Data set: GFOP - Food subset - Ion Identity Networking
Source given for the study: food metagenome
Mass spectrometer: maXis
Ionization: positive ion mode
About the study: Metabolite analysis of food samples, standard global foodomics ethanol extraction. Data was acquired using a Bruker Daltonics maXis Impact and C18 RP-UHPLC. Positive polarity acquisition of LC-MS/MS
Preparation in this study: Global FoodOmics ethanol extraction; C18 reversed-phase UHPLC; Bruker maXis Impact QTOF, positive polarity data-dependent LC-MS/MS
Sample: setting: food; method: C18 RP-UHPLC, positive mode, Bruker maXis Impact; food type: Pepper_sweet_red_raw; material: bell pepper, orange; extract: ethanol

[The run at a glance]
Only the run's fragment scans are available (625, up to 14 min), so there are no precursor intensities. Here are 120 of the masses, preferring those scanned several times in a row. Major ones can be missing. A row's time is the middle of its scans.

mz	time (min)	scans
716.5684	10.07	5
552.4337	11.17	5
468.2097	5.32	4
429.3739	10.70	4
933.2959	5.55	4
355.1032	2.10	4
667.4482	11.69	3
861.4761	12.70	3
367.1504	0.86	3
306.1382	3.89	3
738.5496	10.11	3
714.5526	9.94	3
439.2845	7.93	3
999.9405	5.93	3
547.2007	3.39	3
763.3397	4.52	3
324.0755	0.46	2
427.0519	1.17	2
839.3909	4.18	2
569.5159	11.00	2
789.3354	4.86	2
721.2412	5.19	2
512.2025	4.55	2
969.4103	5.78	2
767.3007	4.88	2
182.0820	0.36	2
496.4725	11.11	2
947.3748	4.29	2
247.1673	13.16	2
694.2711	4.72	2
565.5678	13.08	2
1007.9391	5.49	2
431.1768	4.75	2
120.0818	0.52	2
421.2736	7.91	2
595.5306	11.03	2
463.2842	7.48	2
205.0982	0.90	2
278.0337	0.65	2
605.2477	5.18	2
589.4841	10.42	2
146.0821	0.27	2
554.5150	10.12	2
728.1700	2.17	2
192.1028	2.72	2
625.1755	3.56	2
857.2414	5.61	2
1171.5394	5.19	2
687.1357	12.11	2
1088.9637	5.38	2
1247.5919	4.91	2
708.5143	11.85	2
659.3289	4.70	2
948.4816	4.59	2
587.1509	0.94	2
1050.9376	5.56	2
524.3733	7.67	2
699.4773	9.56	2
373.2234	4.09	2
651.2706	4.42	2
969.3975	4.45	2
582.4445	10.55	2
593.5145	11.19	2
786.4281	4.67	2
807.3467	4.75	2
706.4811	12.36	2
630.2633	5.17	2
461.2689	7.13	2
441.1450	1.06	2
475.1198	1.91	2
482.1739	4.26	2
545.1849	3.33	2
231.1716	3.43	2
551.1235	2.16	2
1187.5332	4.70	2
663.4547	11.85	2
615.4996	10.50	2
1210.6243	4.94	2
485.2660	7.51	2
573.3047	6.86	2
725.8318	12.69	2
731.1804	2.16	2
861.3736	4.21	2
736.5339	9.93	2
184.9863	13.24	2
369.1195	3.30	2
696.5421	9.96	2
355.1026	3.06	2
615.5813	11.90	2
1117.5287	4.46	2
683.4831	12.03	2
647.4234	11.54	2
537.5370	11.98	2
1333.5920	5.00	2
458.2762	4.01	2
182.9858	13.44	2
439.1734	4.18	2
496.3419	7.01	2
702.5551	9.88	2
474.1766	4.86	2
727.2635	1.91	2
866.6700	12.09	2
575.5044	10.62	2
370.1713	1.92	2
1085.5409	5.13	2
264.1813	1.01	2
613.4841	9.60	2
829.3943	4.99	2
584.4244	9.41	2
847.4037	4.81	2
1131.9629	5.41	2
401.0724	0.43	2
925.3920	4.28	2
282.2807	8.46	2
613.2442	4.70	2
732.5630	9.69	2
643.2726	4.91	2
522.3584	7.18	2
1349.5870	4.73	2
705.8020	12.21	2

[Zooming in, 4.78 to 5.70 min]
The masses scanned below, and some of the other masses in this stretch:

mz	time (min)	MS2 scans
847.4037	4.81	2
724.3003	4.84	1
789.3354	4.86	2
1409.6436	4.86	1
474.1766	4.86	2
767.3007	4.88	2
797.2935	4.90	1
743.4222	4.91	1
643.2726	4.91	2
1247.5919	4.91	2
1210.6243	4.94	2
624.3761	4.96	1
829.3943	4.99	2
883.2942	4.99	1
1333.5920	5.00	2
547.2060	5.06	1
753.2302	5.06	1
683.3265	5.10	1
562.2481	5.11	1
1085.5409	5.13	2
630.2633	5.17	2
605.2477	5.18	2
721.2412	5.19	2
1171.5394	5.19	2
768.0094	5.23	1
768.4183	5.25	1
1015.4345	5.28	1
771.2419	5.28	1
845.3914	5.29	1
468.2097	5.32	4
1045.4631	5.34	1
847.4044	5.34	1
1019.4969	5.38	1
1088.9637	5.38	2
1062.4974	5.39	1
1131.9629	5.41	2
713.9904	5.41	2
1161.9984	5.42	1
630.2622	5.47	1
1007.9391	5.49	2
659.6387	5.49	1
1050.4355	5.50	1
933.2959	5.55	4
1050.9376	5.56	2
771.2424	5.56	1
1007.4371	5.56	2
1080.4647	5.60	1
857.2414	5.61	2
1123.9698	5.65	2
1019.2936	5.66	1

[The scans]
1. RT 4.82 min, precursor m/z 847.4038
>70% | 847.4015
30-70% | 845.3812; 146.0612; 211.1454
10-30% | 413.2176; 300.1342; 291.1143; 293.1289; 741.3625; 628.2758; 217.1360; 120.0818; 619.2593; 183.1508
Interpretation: Small ions: 120.0818 C8H10N+. Often a marker: 120.0818 (phenylalanine immonium); isomers are possible. Formula: undetermined. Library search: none.

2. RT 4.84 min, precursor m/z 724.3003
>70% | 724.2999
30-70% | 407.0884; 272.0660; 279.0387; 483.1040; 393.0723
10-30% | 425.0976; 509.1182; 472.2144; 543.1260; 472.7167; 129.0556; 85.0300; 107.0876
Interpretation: Small ions: 85.0300 C4H5O2+. Formula: undetermined. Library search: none.

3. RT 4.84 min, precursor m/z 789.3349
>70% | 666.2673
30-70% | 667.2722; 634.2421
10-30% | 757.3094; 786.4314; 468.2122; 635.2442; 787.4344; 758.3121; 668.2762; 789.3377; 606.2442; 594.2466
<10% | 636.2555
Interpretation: Ion formula probably C41H49N4O12+.
Assigned peaks:
- 468.2122: C19H34NO12+
- 634.2421: C33H36N3O10+ (C8H13NO2 lost)
- 636.2555: C33H38N3O10+ (C8H11NO2 lost)
- 666.2673: C34H40N3O11+ (C7H9NO lost)
- 757.3094: C40H45N4O11+ (CH4O lost)
- 789.3377: C41H49N4O12+ (precursor)

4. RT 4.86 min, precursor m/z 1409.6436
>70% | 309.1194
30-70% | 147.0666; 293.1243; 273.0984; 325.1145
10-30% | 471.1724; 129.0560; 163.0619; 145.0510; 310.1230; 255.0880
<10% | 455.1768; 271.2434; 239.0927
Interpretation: Small ions: 129.0560 C6H9O3+. Formula: undetermined. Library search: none.

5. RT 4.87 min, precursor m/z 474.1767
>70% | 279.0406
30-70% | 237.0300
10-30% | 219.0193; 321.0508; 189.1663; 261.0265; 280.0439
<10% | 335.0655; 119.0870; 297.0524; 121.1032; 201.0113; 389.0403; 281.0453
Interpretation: Small ions: 119.0870 C9H11+. Formula: undetermined. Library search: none.

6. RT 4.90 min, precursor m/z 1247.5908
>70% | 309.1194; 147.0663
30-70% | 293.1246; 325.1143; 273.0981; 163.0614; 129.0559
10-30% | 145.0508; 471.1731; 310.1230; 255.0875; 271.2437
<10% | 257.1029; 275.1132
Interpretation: [M+H]+ of C56H94O30; a weak lead is C=CC(C)(CCC=C(C)CCC=C(C)CCC=C(C)COC1OC(COC2OC(C)C(O)C(O)C2O)C(OC2OC(C)C(OC3OC(CO)C(O)C(O)C3O)C(O)C2O)C(O)C1O)OC1OC(CO)C(O)C(O)C1OC1OC(CO)C(O)C(O)C1O or something close to it.
Assigned peaks:
- 129.0559: C6H9O3+
- 145.0508: C6H9O4+
- 147.0663: C6H11O4+
- 163.0614: C6H11O5+
- 255.0875: C12H15O6+
- 257.1029: C12H17O6+
- 271.2437: C20H31+
- 273.0981: C12H17O7+
- 275.1132: C12H19O7+
- 293.1246: C12H21O8+
- 309.1194: C12H21O9+
- 325.1143: C12H21O10+
- 471.1731: C18H31O14+

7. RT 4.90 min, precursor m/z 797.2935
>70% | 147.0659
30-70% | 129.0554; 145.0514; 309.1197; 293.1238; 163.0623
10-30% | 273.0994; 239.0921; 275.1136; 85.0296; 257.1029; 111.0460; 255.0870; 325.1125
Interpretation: The ion is C30H53O24+.
Assigned peaks:
- 85.0296: C4H5O2+
- 129.0554: C6H9O3+
- 145.0514: C6H9O4+
- 147.0659: C6H11O4+
- 163.0623: C6H11O5+
- 239.0921: C12H15O5+
- 255.0870: C12H15O6+
- 257.1029: C12H17O6+
- 273.0994: C12H17O7+
- 275.1136: C12H19O7+
- 293.1238: C12H21O8+
- 309.1197: C12H21O9+

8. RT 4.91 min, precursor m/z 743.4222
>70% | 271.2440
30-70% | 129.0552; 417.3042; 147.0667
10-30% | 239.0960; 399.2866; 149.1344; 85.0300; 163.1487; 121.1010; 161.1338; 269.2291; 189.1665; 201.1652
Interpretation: Likely formula C38H62O14 ([M+H]+, ion C38H63O14+).
Assigned peaks:
- 85.0300: C4H5O2+
- 121.1010: C9H13+
- 129.0552: C6H9O3+
- 147.0667: C6H11O4+
- 149.1344: C11H17+
- 161.1338: C12H17+
- 163.1487: C12H19+
- 201.1652: C15H21+
- 269.2291: C20H29+
- 271.2440: C20H31+
- 417.3042: C26H41O4+

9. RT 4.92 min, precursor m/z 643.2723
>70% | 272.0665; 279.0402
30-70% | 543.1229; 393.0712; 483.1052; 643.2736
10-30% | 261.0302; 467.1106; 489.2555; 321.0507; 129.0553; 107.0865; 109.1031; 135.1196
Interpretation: Small ions: 107.0865 C8H11+. Formula: undetermined. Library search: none.

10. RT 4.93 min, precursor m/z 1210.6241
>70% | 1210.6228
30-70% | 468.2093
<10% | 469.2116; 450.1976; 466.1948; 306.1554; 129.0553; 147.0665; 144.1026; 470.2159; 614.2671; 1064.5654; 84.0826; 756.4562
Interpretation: Ion formula probably C57H96NO26+.
Assigned peaks:
- 129.0553: C6H9O3+
- 144.1026: C7H14NO2+
- 147.0665: C6H11O4+
- 306.1554: C13H24NO7+
- 466.1948: C19H32NO12+
- 468.2093: C19H34NO12+
- 1210.6228: C57H96NO26+ (precursor)

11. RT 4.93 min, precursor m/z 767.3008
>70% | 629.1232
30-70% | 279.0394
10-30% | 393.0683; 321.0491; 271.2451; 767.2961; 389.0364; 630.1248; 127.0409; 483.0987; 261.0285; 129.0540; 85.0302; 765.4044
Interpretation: Formula: undetermined. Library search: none.

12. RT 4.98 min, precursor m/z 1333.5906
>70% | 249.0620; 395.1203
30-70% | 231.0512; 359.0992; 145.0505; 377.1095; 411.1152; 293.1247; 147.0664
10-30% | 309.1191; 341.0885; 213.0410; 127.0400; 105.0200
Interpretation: Small ions: 105.0200 C3H5O4+. Formula: undetermined. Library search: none.

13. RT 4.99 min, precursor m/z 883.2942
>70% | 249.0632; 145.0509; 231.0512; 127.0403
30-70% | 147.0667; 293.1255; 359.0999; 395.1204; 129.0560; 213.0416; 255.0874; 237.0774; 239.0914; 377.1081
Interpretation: Likely formula C33H54O27 ([M+H]+, ion C33H55O27+).
Assigned peaks:
- 127.0403: C6H7O3+
- 129.0560: C6H9O3+
- 145.0509: C6H9O4+
- 147.0667: C6H11O4+
- 213.0416: C9H9O6+
- 231.0512: C9H11O7+
- 237.0774: C12H13O5+
- 239.0914: C12H15O5+
- 249.0632: C9H13O8+
- 255.0874: C12H15O6+
- 293.1255: C12H21O8+
- 359.0999: C15H19O10+
- 377.1081: C15H21O11+
- 395.1204: C15H23O12+

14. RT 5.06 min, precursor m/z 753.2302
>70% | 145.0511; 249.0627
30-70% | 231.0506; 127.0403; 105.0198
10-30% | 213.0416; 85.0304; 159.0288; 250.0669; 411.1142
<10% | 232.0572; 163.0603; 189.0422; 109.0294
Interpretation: Likely formula C27H44O24 ([M+H]+, ion C27H45O24+).
Assigned peaks:
- 105.0198: C3H5O4+
- 109.0294: C6H5O2+
- 127.0403: C6H7O3+
- 145.0511: C6H9O4+
- 163.0603: C6H11O5+
- 213.0416: C9H9O6+
- 231.0506: C9H11O7+
- 249.0627: C9H13O8+
- 411.1142: C15H23O13+

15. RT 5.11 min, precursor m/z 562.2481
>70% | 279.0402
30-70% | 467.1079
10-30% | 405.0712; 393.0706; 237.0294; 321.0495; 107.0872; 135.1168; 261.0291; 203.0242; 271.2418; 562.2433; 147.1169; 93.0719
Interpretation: Small ions: 107.0872 C8H11+. Formula: undetermined. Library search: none.

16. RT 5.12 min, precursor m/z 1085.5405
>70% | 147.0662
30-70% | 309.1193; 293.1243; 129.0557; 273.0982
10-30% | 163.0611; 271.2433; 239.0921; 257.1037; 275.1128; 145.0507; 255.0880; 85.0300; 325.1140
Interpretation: [M+H]+ of Capsianoside ii (C50H84O25); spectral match. OC1C(C)OC(OCC2OC(OC3C(O)C(C)OC(OCC(C)=CCCC(C)=CCCC(C)=CCCC(C)(C=C)OC4OC(CO)C(O)C(O)C4OC4OC(CO)C(O)C(O)C4O)C3O)C(O)C(O)C2O)C(O)C1O Regioisomers cannot be ruled out by MS2.
Assigned peaks:
- 85.0300: C4H5O2+
- 129.0557: C6H9O3+
- 145.0507: C6H9O4+
- 147.0662: C6H11O4+
- 163.0611: C6H11O5+
- 239.0921: C12H15O5+
- 255.0880: C12H15O6+
- 257.1037: C12H17O6+
- 271.2433: C20H31+
- 273.0982: C12H17O7+
- 275.1128: C12H19O7+
- 293.1243: C12H21O8+
- 309.1193: C12H21O9+
- 325.1140: C12H21O10+

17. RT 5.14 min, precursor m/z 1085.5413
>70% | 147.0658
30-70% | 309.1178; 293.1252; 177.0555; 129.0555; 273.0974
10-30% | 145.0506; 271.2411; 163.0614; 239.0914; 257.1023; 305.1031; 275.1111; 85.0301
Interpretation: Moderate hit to Capsianoside ii, C=CC(C)(CCC=C(C)CCC=C(C)CCC=C(C)COC1OC(C)C(O)C(OC2OC(COC3OC(C)C(O)C(O)C3O)C(O)C(O)C2O)C1O)OC1OC(CO)C(O)C(O)C1OC1OC(CO)C(O)C(O)C1O; C50H84O25 as [M+H]+. The formula is firmer than the structure.
Assigned peaks:
- 129.0555: C6H9O3+
- 145.0506: C6H9O4+
- 147.0658: C6H11O4+
- 163.0614: C6H11O5+
- 239.0914: C12H15O5+
- 257.1023: C12H17O6+
- 273.0974: C12H17O7+
- 293.1252: C12H21O8+

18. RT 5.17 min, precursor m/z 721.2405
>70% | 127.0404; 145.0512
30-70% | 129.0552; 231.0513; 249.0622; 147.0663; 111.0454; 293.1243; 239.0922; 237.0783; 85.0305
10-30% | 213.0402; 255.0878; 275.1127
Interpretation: Likely formula C27H44O22 ([M+H]+, ion C27H45O22+).
Assigned peaks:
- 111.0454: C6H7O2+
- 127.0404: C6H7O3+
- 129.0552: C6H9O3+
- 145.0512: C6H9O4+
- 147.0663: C6H11O4+
- 213.0402: C9H9O6+
- 231.0513: C9H11O7+
- 237.0783: C12H13O5+
- 239.0922: C12H15O5+
- 249.0622: C9H13O8+
- 255.0878: C12H15O6+
- 275.1127: C12H19O7+
- 293.1243: C12H21O8+

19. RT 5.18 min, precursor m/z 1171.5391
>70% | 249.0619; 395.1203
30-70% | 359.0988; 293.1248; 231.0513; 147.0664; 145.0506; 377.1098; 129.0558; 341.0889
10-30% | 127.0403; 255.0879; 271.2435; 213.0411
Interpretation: The ion is C53H87O28+. Likely class: Prenol lipids.
Assigned peaks:
- 127.0403: C6H7O3+
- 129.0558: C6H9O3+
- 145.0506: C6H9O4+
- 147.0664: C6H11O4+
- 213.0411: C9H9O6+
- 231.0513: C9H11O7+
- 249.0619: C9H13O8+
- 255.0879: C12H15O6+
- 271.2435: C20H31+
- 293.1248: C12H21O8+
- 341.0889: C15H17O9+
- 359.0988: C15H19O10+
- 377.1098: C15H21O11+
- 395.1203: C15H23O12+

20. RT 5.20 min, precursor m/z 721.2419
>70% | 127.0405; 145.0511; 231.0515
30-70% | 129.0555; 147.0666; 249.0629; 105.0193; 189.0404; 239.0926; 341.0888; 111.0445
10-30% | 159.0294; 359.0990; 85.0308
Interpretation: Likely formula C27H44O22 ([M+H]+, ion C27H45O22+).
Assigned peaks:
- 105.0193: C3H5O4+
- 111.0445: C6H7O2+
- 127.0405: C6H7O3+
- 129.0555: C6H9O3+
- 145.0511: C6H9O4+
- 147.0666: C6H11O4+
- 159.0294: C6H7O5+
- 189.0404: C7H9O6+
- 231.0515: C9H11O7+
- 239.0926: C12H15O5+
- 249.0629: C9H13O8+
- 341.0888: C15H17O9+
- 359.0990: C15H19O10+

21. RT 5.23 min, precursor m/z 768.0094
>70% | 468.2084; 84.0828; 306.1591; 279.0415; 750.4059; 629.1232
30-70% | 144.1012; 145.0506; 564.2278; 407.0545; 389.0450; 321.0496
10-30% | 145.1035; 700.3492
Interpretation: Formula: undetermined. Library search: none.

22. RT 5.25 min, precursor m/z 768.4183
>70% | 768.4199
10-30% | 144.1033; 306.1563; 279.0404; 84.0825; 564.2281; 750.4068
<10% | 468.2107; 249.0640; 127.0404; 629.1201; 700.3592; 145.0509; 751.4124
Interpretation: Losses from the precursor: H2O to 750.4068, C5H8 to 700.3592. Small ions: 144.1033 C7H14NO2+, 127.0404 C6H7O3+. Formula: undetermined. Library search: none.

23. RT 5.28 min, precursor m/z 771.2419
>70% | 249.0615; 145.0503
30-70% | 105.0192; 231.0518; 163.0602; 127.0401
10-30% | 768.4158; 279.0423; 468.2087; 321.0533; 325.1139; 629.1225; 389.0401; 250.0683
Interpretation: Small ions: 105.0192 C3H5O4+. Formula: undetermined. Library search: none.

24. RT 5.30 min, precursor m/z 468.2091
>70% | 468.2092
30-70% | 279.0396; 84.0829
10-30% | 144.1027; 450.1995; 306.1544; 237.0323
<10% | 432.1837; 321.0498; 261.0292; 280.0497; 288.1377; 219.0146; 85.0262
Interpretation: Losses from the precursor: H2O to 450.1995, C6H10O5 to 306.1544, C12H20O10 to 144.1027. Formula: undetermined. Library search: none.

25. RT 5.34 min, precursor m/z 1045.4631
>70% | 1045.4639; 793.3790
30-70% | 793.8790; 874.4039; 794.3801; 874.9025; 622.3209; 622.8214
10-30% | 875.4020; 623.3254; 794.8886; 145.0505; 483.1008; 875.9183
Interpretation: Formula: undetermined. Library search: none.

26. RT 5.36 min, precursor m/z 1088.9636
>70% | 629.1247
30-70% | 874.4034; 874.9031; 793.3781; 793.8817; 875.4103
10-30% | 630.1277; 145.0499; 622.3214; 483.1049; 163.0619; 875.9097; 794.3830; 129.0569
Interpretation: Formula: undetermined. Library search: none.

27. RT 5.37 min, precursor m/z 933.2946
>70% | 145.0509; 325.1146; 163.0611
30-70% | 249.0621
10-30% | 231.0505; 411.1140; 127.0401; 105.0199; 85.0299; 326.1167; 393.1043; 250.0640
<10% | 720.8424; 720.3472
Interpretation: Small ions: 105.0199 C3H5O4+, 85.0299 C4H5O2+. Formula: undetermined. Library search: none.

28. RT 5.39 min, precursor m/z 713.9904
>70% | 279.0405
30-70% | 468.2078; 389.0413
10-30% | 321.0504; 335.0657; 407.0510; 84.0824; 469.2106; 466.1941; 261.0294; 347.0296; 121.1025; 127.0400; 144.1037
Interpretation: Small ions: 144.1037 C7H14NO2+, 121.1025 C9H13+. Formula: undetermined. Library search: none.

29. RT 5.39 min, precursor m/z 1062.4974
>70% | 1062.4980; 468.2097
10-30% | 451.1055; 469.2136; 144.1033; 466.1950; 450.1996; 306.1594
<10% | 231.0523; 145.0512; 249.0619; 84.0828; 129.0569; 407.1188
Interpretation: Small ions: 144.1033 C7H14NO2+. Formula: undetermined. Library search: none.

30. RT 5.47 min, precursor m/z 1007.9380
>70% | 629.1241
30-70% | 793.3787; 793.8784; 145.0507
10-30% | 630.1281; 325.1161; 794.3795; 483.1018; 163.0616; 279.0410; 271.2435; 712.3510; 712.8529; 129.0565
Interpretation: Small ions: 129.0565 C6H9O3+. Formula: undetermined. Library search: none.

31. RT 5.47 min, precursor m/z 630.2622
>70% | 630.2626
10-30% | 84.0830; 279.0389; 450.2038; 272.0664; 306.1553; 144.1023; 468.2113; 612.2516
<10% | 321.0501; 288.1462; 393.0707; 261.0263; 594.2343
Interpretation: Losses from the precursor: H2O to 612.2516, C6H10O5 to 468.2113, C12H20O10 to 306.1553. Formula: undetermined. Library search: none.

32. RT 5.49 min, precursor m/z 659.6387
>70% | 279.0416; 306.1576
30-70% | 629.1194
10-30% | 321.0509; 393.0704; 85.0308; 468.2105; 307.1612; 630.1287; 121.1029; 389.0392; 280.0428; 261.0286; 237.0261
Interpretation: Small ions: 121.1029 C9H13+. Formula: undetermined. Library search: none.

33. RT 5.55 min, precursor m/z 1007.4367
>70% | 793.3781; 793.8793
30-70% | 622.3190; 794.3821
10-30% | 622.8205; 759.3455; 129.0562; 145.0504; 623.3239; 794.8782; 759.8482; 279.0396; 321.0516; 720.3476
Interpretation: Small ions: 129.0562 C6H9O3+. Formula: undetermined. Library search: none.

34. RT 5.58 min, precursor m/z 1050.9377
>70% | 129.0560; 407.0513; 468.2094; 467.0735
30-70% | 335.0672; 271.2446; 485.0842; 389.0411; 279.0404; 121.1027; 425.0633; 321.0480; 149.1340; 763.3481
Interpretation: Small ions: 149.1340 C11H17+, 129.0560 C6H9O3+, 121.1027 C9H13+. Formula: undetermined. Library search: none.

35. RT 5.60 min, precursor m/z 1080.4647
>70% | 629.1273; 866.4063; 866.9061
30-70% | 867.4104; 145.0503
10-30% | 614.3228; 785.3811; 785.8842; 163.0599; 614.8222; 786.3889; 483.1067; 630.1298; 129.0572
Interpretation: Formula: undetermined. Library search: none.

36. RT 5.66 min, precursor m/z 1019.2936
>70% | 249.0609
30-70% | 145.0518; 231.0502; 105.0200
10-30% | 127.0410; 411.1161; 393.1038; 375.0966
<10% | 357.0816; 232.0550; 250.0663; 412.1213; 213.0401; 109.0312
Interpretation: Small ions: 105.0200 C3H5O4+. Formula: undetermined. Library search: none.

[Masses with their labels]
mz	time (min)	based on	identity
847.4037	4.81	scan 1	unknown
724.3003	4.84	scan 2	unknown
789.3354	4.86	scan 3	tentatively C41H49N4O12+
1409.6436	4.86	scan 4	unknown
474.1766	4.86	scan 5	unknown
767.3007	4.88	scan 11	unknown
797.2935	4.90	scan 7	C30H53O24+
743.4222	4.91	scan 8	probably C38H62O14 [M+H]+
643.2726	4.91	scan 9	unknown
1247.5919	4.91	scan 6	tentatively C=CC(C)(CCC=C(C)CCC=C(C)CCC=C(C)COC1OC(COC2OC(C)C(O)C(O)C2O)C(OC2OC(C)C(OC3OC(CO)C(O)C(O)C3O)C(O)C2O)C(O)C1O)OC1OC(CO)C(O)C(O)C1OC1OC(CO)C(O)C(O)C1O or an isomer, C56H94O30 [M+H]+
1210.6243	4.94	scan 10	tentatively C57H96NO26+
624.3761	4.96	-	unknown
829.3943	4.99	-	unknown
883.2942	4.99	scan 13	probably C33H54O27 [M+H]+
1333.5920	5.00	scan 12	unknown
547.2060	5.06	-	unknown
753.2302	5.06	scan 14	probably C27H44O24 [M+H]+
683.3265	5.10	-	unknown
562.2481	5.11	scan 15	unknown
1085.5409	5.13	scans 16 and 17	putatively Capsianoside ii or an isomer, C50H84O25 [M+H]+
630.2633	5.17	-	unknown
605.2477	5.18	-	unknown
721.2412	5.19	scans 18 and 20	probably C27H44O22 [M+H]+
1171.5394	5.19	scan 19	C53H87O28+
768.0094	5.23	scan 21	unknown
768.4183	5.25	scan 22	unknown
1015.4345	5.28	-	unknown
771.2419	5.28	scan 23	unknown
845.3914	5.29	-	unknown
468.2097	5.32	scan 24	unknown
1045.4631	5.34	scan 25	unknown
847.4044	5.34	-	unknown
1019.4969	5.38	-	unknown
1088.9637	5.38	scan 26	unknown
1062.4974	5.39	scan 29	unknown
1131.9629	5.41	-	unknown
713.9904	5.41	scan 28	unknown
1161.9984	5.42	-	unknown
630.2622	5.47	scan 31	unknown
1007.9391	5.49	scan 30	unknown
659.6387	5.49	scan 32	unknown
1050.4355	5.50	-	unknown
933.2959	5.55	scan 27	unknown
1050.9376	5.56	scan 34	unknown
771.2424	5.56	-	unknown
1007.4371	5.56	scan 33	unknown
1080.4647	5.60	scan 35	unknown
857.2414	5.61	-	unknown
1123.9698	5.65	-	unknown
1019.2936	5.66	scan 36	unknown